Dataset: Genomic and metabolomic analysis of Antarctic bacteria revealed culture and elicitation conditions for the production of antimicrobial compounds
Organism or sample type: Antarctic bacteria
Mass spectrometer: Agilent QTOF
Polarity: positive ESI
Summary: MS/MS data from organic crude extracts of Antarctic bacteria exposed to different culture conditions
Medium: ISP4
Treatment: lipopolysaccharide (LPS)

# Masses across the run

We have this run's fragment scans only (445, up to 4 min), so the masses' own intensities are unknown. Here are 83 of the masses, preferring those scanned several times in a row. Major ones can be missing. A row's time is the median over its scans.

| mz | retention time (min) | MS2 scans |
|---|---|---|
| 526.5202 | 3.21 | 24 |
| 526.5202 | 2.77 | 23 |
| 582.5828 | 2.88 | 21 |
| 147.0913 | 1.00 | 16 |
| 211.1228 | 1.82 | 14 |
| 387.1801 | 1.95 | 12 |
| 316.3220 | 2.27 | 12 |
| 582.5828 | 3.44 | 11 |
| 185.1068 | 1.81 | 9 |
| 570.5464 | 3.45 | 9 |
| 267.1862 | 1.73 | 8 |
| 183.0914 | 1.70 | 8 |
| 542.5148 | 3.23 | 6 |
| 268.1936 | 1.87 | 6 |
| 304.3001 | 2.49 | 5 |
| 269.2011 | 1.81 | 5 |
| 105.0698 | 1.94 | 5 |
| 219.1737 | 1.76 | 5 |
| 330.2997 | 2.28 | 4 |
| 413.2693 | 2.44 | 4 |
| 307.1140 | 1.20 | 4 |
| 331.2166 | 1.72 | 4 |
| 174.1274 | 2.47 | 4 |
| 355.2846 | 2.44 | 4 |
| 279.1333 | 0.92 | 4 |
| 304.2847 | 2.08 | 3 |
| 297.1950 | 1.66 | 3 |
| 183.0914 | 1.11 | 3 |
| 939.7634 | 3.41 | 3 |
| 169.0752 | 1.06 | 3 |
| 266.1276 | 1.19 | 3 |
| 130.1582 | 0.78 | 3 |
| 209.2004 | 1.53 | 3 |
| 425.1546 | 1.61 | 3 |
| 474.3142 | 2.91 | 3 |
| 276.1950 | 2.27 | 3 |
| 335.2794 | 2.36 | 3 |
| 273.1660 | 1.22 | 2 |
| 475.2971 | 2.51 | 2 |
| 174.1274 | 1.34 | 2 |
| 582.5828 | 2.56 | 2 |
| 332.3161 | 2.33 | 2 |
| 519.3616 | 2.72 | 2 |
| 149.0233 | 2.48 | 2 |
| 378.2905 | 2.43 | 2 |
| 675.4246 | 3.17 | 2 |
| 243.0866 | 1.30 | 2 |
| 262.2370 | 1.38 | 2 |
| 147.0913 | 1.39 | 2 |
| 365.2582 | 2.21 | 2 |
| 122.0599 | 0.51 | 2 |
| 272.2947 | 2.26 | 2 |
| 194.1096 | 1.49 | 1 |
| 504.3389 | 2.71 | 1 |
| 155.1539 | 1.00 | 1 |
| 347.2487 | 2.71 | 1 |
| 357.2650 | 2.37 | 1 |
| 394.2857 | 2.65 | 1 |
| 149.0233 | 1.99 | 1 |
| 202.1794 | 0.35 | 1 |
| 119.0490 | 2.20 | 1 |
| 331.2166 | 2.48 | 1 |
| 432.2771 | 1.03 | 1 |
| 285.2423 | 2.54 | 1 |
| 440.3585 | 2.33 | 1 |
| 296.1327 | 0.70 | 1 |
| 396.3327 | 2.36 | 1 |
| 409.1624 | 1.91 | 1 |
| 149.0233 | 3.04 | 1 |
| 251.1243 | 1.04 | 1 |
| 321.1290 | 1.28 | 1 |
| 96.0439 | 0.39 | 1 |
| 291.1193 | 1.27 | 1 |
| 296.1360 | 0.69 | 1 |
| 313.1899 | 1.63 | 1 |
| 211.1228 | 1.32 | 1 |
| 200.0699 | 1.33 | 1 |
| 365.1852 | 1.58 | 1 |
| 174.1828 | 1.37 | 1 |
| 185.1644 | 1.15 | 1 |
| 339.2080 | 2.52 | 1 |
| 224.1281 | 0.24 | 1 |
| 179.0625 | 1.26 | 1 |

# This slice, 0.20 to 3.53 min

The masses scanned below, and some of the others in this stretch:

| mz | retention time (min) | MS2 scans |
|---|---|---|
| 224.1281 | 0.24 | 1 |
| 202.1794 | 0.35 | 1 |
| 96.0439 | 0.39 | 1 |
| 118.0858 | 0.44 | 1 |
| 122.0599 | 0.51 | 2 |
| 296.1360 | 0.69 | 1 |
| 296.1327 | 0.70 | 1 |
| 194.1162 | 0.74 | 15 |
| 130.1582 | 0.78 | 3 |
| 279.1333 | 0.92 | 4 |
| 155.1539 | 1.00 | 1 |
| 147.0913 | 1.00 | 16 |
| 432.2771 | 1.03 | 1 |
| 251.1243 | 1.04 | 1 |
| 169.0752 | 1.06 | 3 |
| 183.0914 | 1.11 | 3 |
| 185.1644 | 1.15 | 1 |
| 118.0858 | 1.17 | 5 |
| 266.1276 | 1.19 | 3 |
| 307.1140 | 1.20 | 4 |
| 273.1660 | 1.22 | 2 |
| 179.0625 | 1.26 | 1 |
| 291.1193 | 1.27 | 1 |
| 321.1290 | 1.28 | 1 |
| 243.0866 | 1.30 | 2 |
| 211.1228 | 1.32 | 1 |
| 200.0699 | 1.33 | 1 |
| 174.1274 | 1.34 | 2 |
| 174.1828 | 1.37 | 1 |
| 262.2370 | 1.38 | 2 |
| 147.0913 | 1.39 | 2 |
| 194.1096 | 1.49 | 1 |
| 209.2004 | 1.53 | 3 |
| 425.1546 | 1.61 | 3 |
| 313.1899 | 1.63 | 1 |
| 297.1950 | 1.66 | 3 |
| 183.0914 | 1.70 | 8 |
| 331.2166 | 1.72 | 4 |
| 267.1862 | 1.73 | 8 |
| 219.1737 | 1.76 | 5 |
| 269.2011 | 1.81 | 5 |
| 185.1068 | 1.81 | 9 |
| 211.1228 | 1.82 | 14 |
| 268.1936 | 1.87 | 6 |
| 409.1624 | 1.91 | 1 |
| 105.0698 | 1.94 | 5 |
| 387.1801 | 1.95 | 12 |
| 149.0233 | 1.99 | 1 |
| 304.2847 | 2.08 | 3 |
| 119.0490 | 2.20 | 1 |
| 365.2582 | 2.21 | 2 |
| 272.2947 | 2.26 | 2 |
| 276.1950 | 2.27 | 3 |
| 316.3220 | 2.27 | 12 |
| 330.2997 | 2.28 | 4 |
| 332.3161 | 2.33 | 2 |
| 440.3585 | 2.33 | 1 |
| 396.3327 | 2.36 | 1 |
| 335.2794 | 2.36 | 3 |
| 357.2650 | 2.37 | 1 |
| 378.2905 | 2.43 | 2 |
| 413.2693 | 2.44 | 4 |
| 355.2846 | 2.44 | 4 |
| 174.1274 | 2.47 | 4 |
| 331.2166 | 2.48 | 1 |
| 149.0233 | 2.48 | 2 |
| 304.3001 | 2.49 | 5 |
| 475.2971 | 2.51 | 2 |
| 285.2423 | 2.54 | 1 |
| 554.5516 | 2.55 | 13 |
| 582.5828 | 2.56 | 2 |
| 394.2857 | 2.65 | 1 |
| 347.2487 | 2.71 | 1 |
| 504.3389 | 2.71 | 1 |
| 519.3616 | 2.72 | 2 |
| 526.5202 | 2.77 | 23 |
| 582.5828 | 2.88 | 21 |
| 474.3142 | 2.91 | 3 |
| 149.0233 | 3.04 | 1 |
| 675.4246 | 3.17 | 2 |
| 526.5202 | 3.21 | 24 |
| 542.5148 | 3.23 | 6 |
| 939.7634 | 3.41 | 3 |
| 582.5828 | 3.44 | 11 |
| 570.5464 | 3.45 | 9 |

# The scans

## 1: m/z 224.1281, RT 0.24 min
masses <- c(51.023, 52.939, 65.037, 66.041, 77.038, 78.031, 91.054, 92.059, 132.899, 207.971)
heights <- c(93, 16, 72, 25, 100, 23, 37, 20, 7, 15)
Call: Composition C12H18NO3+; not identified further. A better scan would help confirm this. Confidence 0.96.
Peak assignments:
- 91.054 = C7H7+ loss of C5H11NO3
- 77.038 = C6H5+ loss of C6H13NO3
- 65.037 = C5H5+ loss of C7H13NO3
- 51.023 = C4H3+ loss of C8H15NO3

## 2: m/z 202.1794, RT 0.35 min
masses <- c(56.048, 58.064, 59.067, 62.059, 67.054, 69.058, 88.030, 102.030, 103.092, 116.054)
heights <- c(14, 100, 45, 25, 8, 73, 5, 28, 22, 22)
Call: C11H24NO2+; most likely C11H23NO2 as [M+H]+. No structure assigned. Confidence 0.74.
Chance of each structure for C11H23NO2 [M+H]+:
- 4-Hydroxy-1-(2-hydroxyethyl)-2,2,6,6-tetramethylpiperidine, CC1(C)CC(O)CC(C)(C)N1CCO: 14%
- not listed: 86%
Peak assignments:
- 67.054 = C5H7+
- 62.059 = C2H8NO+ loss of C9H16O
- 58.064 = C3H8N+ loss of C8H16O2
- 56.048 = C3H6N+ loss of C8H18O2

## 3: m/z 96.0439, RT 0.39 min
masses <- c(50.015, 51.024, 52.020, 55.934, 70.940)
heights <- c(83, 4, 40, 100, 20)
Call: C5H6NO+; most likely C5H5NO as [M+H]+. No structure assigned. Confidence 0.85.
Chance of each structure for C5H5NO [M+H]+:
- 2-Pyridone, O=c1cccc[nH]1: 44%
- pyran-4-imine, N=c1ccocc1: 17%
- 3-hydroxypyridine, Oc1cccnc1: 7%
- 4-Pyridinol, O=c1cc[nH]cc1: 7%
- not listed: 25%
Peak assignments:
- 52.020 = C3H2N+ loss of C2H4O
- 51.024 = C4H3+ loss of CH3NO

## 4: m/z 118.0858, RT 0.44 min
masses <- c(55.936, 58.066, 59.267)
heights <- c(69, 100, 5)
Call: Composition C5H12NO2+; not identified further. Confidence 0.97.
Peak assignments:
- 58.066 = C3H8N+ loss of C2H4O2

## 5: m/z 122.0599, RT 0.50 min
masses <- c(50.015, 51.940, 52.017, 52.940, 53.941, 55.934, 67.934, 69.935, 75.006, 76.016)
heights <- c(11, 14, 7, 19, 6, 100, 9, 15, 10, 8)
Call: Best ion formula, uncertain: C7H8NO+. Much of the strong signal is not assigned to this ion.

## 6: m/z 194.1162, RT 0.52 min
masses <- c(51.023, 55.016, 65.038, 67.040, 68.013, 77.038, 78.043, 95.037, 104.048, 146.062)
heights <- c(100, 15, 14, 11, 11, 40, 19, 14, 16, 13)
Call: C11H16NO2+; most likely C11H15NO2 as [M+H]+. No structure assigned. Confidence 0.87.
Peak assignments:
- 104.048 = C7H6N+ loss of C4H10O2
- 77.038 = C6H5+ loss of C5H11NO2
- 68.013 = C3H2NO+ loss of C8H14O
- 65.038 = C5H5+ loss of C6H11NO2
- 55.016 = C3H3O+ loss of C8H13NO
- 51.023 = C4H3+ loss of C7H13NO2

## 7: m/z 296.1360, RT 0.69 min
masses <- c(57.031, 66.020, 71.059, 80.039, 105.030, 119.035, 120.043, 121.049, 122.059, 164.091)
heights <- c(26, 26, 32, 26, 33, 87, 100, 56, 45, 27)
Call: [M+H]+ of C12H17N5O4, probably N6,N6-Dimethyladenosine, CN(C)c1ncnc2c1ncn2C1OC(CO)C(O)C1O. Confidence 0.71.
Chance of each structure for C12H17N5O4 [M+H]+:
- N6,N6-Dimethyladenosine, CN(C)c1ncnc2c1ncn2C1OC(CO)C(O)C1O: 71%
- not listed: 29%
Peak assignments:
- 122.059 = C7H8NO+ loss of C5H10N4O3
- 105.030 = C2H5N2O3+ loss of C10H13N3O
- 71.059 = C3H7N2+

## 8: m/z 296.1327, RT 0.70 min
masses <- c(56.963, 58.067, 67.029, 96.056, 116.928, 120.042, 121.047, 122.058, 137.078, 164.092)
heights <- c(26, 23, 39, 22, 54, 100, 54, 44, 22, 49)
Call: [M+H]+ of C12H17N5O4, probably N6,N6-Dimethyladenosine, CN(C)c1ncnc2c1ncn2C1OC(CO)C(O)C1O. Confidence 0.79.
Chance of each structure for C12H17N5O4 [M+H]+:
- N6,N6-Dimethyladenosine, CN(C)c1ncnc2c1ncn2C1OC(CO)C(O)C1O: 79%
- not listed: 21%
Peak assignments:
- 164.092 = C7H10N5+ (*n1cnc2c(N(C)C)ncnc21)
- 96.056 = C4H6N3+
- 67.029 = C3H3N2+

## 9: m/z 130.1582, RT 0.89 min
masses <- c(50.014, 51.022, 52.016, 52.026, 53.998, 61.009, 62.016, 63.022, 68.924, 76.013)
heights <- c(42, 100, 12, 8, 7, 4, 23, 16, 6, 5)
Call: Composition C8H20N+; not identified further.

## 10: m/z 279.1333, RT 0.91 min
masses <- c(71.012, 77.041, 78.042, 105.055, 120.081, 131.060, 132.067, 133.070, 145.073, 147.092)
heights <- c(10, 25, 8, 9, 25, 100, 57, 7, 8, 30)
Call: [M+H]+ of C14H18N2O4, probably alpha-ribazole, Cc1cc2ncn(C3OC(CO)C(O)C3O)c2cc1C. Confidence 0.76.
Chance of each structure for C14H18N2O4 [M+H]+:
- alpha-ribazole, Cc1cc2ncn(C3OC(CO)C(O)C3O)c2cc1C: 76%
- 2-(5,6-dimethylbenzimidazol-1-yl)oxane-3,4,5-triol, Cc1cc2ncn(C3OCC(O)C(O)C3O)c2cc1C: 4%
- not listed: 20%
Peak assignments:
- 147.092 = C9H11N2+ (*n1cnc2cc(C)c(C)cc21)
- 131.060 = C8H7N2+ loss of C6H12O4
- 120.081 = C8H10N+ loss of C6H9NO4
- 105.055 = C4H9O3+ loss of C10H10N2O
- 71.012 = C3H3O2+

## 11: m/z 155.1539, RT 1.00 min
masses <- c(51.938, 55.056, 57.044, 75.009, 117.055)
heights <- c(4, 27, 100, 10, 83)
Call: C9H19N2+; most likely C9H18N2 as [M+H]+. No structure assigned. Much of the strong signal is not assigned to this ion.

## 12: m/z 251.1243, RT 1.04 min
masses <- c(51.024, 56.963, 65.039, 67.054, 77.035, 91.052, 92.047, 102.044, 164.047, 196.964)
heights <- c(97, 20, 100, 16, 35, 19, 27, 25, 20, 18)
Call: Low-mass fragments fit 65.039 C5H5+, 51.024 C4H3+. No formula scored well. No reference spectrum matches.

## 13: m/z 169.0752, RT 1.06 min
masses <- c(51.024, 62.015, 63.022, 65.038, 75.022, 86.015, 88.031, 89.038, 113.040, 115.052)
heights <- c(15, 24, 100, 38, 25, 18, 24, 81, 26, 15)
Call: [M+H]+ of C11H8N2; best candidate, uncertain: Norharman, c1ccc2c(c1)[nH]c1cnccc12. Confidence 0.53.
Chance of each structure for C11H8N2 [M+H]+:
- Norharman, c1ccc2c(c1)[nH]c1cnccc12: 53%
- C1=Cc2c[nH]c3cccc(c23)C=N1: 4%
- not listed: 43%
Peak assignments:
- 115.052 = C9H7+ loss of C2H2N2
- 89.038 = C7H5+ loss of C4H4N2
- 65.038 = C5H5+ loss of C6H4N2
- 63.022 = C5H3+ loss of C6H6N2
- 51.024 = C4H3+ loss of C7H6N2

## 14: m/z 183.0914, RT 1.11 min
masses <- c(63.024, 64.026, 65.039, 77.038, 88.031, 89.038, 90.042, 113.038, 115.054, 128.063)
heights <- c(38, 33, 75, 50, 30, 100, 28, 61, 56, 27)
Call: [M+H]+ of C12H10N2; best candidate, uncertain: Harman, Cc1nccc2c1[nH]c1ccccc12. Confidence 0.53.
Chance of each structure for C12H10N2 [M+H]+:
- Harman, Cc1nccc2c1[nH]c1ccccc12: 53%
- Marinoquinoline A, Cc1nc2ccccc2c2cc[nH]c12: 3%
- not listed: 44%
Peak assignments:
- 115.054 = C9H7+ loss of C3H4N2
- 113.038 = C9H5+ loss of C3H6N2
- 89.038 = C7H5+ loss of C5H6N2
- 77.038 = C6H5+ loss of C6H6N2
- 65.039 = C5H5+ loss of C7H6N2
- 63.024 = C5H3+ loss of C7H8N2

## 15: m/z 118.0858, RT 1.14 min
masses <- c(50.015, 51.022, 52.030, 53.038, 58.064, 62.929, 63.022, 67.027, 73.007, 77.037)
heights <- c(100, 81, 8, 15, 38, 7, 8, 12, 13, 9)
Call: Best ion formula, uncertain: C5H12NO2+. Confidence 0.67.
Peak assignments:
- 58.064 = C3H8N+ loss of C2H4O2
- 53.038 = C4H5+
- 51.022 = C4H3+

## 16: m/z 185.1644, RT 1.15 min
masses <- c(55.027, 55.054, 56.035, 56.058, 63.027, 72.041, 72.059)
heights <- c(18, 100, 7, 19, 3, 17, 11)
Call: Best ion formula, uncertain: C10H21N2O+. Confidence 0.74.
Peak assignments:
- 55.054 = C4H7+ loss of C6H14N2O

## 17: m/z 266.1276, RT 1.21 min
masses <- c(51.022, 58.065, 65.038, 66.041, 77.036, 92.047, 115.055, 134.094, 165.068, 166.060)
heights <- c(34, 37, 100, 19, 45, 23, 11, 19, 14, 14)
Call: C16H16N3O+; most likely C16H15N3O as [M+H]+. No structure assigned. A better scan would help confirm this. Confidence 0.88.
Peak assignments:
- 165.068 = C13H9+ loss of C3H7N3O
- 115.055 = C9H7+ loss of C7H9N3O
- 65.038 = C5H5+
- 58.065 = C3H8N+
- 51.022 = C4H3+

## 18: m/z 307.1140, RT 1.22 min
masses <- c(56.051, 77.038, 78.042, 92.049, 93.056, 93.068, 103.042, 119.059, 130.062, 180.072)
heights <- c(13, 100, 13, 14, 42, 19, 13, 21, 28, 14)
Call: Low-mass fragments fit 56.051 C3H6N+. No formula scored well. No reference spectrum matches.

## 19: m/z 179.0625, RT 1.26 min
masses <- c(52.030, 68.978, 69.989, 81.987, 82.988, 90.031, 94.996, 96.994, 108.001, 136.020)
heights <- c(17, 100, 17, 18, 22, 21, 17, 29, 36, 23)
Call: C9H11N2S+; most likely C9H10N2S as [M+H]+. No structure assigned. A better scan would help confirm this. Confidence 0.76.
Peak assignments:
- 136.020 = C7H6NS+ loss of C2H5N
- 68.978 = C3HS+ loss of C6H10N2

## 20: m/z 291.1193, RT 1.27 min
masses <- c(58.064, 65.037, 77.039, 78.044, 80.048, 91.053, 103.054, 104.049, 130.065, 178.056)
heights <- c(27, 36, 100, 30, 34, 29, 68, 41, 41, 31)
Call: Low-mass fragments fit 130.065 C9H8N+, 103.054 C8H7+, 77.039 C6H5+, 58.064 C3H8N+. Commonly read as 130.065 (indole methylene), though other structures fit. No formula scored well. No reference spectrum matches.

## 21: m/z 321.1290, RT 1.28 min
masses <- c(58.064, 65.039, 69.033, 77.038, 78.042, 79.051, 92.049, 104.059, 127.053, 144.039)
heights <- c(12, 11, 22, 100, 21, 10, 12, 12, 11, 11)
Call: Low-mass fragments fit 65.039 C5H5+, 58.064 C3H8N+. No formula scored well. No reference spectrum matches.

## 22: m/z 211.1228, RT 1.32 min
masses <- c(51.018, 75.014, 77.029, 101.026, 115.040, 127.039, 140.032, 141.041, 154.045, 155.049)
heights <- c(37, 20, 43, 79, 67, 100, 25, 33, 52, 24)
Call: Best ion formula, uncertain: C14H15N2+. A better scan would help confirm this. Much of the strong signal is not assigned to this ion.

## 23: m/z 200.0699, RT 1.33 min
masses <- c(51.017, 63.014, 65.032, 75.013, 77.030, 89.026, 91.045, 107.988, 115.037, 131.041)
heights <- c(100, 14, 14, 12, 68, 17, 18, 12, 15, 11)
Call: Best ion formula, uncertain: C12H10NO2+. This ion alone may not settle the call. Much of the strong signal is not assigned to this ion.

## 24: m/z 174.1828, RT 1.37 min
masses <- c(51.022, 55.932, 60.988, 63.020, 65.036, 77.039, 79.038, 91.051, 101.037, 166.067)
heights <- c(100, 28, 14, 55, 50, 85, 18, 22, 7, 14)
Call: Best ion formula, uncertain: C10H24NO+. A better scan would help confirm this. Much of the strong signal is not assigned to this ion.

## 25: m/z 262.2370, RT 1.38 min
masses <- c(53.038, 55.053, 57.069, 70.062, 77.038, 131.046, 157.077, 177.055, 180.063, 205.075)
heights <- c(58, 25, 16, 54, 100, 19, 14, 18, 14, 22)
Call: Best ion formula, uncertain: C14H32NO3+. A better scan would help confirm this. Confidence 0.79.
Peak assignments:
- 77.038 = C6H5+
- 57.069 = C4H9+
- 55.053 = C4H7+
- 53.038 = C4H5+

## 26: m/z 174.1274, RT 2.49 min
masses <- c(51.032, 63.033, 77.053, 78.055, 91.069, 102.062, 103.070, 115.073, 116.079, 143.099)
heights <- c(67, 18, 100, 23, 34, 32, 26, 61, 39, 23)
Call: Composition C12H16N+; not identified further. A better scan would help confirm this. Much of the strong signal is not assigned to this ion.

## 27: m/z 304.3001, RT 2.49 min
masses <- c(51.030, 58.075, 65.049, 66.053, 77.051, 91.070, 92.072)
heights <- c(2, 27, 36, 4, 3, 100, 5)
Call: Composition C21H38N+; not identified further. Much of the strong signal is not assigned to this ion.

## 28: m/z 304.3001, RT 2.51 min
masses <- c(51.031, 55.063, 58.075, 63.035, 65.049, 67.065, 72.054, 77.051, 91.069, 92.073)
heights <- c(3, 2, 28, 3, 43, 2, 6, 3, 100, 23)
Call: Composition C21H38N+; not identified further. Much of the strong signal is not assigned to this ion.

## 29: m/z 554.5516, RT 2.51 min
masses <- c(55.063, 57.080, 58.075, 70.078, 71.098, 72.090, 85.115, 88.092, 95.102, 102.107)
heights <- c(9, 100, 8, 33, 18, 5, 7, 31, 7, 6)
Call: Best ion formula, uncertain: C35H72NO3+. A better scan would help confirm this. Much of the strong signal is not assigned to this ion.

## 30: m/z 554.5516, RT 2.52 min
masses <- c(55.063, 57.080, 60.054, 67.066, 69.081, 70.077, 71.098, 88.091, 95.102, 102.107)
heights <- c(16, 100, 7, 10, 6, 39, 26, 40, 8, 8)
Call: Best ion formula, uncertain: C35H72NO3+. A better scan would help confirm this. Much of the strong signal is not assigned to this ion.

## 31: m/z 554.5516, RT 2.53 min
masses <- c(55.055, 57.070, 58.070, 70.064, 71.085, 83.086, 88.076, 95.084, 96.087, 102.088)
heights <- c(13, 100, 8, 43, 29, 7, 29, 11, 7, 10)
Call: Best ion formula, uncertain: C35H72NO3+. Confidence 0.88.
Peak assignments:
- 95.084 = C7H11+
- 83.086 = C6H11+
- 71.085 = C5H11+
- 57.070 = C4H9+
- 55.055 = C4H7+

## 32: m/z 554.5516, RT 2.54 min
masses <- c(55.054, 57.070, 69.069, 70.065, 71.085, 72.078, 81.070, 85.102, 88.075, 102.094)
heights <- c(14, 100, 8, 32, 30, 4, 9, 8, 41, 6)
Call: Best ion formula, uncertain: C35H72NO3+. Confidence 0.88.
Peak assignments:
- 85.102 = C6H13+
- 81.070 = C6H9+
- 71.085 = C5H11+
- 69.069 = C5H9+
- 57.070 = C4H9+
- 55.054 = C4H7+

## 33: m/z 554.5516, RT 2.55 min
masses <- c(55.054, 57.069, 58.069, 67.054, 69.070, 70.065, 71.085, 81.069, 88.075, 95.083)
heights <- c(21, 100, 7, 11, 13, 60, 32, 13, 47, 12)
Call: Best ion formula, uncertain: C35H72NO3+. Confidence 0.88.
Peak assignments:
- 81.069 = C6H9+
- 71.085 = C5H11+
- 69.070 = C5H9+
- 67.054 = C5H7+
- 57.069 = C4H9+
- 55.054 = C4H7+

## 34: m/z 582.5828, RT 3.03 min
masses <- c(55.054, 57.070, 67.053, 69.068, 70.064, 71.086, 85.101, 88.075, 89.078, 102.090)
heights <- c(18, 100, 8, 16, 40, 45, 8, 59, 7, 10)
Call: Formula candidates: C37H76NO3+ 0.58. If right, neutral C37H75NO3, [M+H]+. Assuming C37H76NO3+: assigned product ions: 102.090 C5H12NO+, 88.075 C4H10NO+, 85.101 C6H13+, 71.086 C5H11+, 70.064 C4H8N+, 67.053 C5H7+, 57.070 C4H9+, 55.054 C4H7+. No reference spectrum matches.

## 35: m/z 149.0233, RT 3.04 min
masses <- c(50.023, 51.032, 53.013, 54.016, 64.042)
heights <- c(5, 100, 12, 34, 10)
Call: Best ion formula, uncertain: C8H5O3+. A better scan would help confirm this. Much of the strong signal is not assigned to this ion.

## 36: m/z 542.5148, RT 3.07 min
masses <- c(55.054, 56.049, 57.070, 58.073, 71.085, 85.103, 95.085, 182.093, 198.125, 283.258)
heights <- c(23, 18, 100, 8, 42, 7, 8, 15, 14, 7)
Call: Low-mass fragments fit 95.085 C7H11+, 71.085 C5H11+, 57.070 C4H9+, 56.049 C3H6N+, 55.054 C4H7+. Formula candidates: C33H68NO4+ 0.44. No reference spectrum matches.

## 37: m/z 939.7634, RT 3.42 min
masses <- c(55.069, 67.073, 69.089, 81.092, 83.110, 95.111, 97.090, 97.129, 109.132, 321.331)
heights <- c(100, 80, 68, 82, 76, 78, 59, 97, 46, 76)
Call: Best ion formula, uncertain: C57H104NaO8+. A better scan would help confirm this. Much of the strong signal is not assigned to this ion.

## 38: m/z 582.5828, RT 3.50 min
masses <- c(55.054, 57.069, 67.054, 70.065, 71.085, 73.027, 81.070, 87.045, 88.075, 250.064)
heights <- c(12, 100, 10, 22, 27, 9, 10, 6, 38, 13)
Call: Formula candidates: C37H76NO3+ 0.56. If right, neutral C37H75NO3, [M+H]+. Assuming C37H76NO3+: assigned product ions: 88.075 C4H10NO+, 87.045 C4H7O2+, 81.070 C6H9+, 73.027 C3H5O2+, 71.085 C5H11+, 70.065 C4H8N+, 67.054 C5H7+, 57.069 C4H9+, 55.054 C4H7+. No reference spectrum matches.

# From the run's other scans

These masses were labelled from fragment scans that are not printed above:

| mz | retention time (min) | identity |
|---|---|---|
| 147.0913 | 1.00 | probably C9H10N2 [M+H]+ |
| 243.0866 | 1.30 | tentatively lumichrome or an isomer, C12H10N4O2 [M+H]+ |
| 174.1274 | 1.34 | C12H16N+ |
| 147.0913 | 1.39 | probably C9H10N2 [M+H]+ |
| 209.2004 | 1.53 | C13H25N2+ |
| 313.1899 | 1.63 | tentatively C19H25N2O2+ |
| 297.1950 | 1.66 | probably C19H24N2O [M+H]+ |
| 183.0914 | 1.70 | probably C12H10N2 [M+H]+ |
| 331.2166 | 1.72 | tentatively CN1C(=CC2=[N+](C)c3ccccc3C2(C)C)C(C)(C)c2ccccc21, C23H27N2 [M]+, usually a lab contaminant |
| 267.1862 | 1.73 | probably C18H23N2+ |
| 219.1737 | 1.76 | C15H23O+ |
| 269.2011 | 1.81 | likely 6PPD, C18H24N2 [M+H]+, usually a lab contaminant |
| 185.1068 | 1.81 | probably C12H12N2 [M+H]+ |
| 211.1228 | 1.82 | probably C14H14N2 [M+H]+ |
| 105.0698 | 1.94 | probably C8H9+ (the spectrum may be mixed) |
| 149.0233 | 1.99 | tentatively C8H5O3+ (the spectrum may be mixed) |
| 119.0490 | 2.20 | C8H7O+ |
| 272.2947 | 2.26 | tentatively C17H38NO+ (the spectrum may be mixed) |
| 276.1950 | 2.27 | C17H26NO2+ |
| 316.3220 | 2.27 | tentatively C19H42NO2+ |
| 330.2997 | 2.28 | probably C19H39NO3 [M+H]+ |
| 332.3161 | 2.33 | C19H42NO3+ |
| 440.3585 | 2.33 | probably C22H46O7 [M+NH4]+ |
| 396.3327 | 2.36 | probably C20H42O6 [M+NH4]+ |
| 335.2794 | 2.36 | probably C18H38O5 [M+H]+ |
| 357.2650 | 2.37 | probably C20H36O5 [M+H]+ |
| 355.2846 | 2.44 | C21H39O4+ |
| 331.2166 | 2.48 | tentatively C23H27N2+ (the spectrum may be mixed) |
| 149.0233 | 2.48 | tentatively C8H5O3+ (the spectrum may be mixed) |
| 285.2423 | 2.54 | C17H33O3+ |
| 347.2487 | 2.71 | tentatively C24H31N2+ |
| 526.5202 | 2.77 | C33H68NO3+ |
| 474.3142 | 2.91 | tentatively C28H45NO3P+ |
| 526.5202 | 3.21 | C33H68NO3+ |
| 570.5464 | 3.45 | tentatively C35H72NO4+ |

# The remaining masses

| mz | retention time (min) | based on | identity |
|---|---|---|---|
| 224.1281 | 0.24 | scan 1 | probably C12H18NO3+ |
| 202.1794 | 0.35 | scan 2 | probably C11H23NO2 [M+H]+ |
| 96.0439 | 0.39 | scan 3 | probably C5H5NO [M+H]+ |
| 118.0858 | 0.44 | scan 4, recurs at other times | C5H12NO2+ (perhaps background, or a peak's tail) |
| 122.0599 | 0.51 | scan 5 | tentatively C7H8NO+ (the spectrum may be mixed) |
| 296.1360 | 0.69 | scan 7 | likely N6,N6-Dimethyladenosine, C12H17N5O4 [M+H]+ |
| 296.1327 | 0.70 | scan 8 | likely N6,N6-Dimethyladenosine, C12H17N5O4 [M+H]+ |
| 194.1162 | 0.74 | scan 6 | probably C11H15NO2 [M+H]+ |
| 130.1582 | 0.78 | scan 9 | probably C8H20N+ |
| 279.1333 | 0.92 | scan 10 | likely alpha-ribazole, C14H18N2O4 [M+H]+ |
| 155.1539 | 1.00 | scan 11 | probably C9H18N2 [M+H]+ (the spectrum may be mixed) |
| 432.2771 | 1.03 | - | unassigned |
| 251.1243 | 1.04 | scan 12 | unassigned |
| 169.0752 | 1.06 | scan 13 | tentatively Norharman, C11H8N2 [M+H]+ |
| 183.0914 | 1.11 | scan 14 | tentatively Harman, C12H10N2 [M+H]+ |
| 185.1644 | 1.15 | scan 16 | tentatively C10H21N2O+ |
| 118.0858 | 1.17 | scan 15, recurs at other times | tentatively C5H12NO2+ (perhaps background, or a peak's tail) |
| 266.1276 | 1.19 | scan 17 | probably C16H15N3O [M+H]+ |
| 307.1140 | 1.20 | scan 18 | unassigned |
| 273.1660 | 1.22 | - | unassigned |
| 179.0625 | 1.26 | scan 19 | probably C9H10N2S [M+H]+ |
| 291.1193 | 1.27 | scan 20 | unassigned |
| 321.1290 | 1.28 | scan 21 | unassigned |
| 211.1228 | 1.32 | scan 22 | tentatively C14H15N2+ (the spectrum may be mixed) |
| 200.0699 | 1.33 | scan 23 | tentatively C12H10NO2+ (the spectrum may be mixed) |
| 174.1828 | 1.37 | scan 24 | tentatively C10H24NO+ (the spectrum may be mixed) |
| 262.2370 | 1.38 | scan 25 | tentatively C14H32NO3+ |
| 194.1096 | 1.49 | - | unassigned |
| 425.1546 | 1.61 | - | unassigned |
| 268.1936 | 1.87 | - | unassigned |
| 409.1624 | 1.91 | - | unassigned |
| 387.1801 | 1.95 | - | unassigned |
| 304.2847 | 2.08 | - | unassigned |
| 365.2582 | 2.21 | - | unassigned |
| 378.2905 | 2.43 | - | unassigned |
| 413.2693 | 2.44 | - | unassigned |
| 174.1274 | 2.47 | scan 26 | probably C12H16N+ (the spectrum may be mixed) |
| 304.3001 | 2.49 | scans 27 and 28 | probably C21H38N+ (the spectrum may be mixed) |
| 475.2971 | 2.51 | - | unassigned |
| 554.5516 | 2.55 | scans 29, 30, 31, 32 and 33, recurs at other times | tentatively C35H72NO3+ (the spectrum may be mixed) (perhaps background, or a peak's tail) |
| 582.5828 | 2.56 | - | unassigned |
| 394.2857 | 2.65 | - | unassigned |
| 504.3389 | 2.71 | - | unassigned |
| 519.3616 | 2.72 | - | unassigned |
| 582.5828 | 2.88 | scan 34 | unassigned |
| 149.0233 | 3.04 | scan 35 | tentatively C8H5O3+ (the spectrum may be mixed) |
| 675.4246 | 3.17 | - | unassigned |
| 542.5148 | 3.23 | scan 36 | unassigned |
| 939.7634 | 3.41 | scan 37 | tentatively C57H104NaO8+ (the spectrum may be mixed) |
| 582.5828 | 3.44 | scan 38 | unassigned |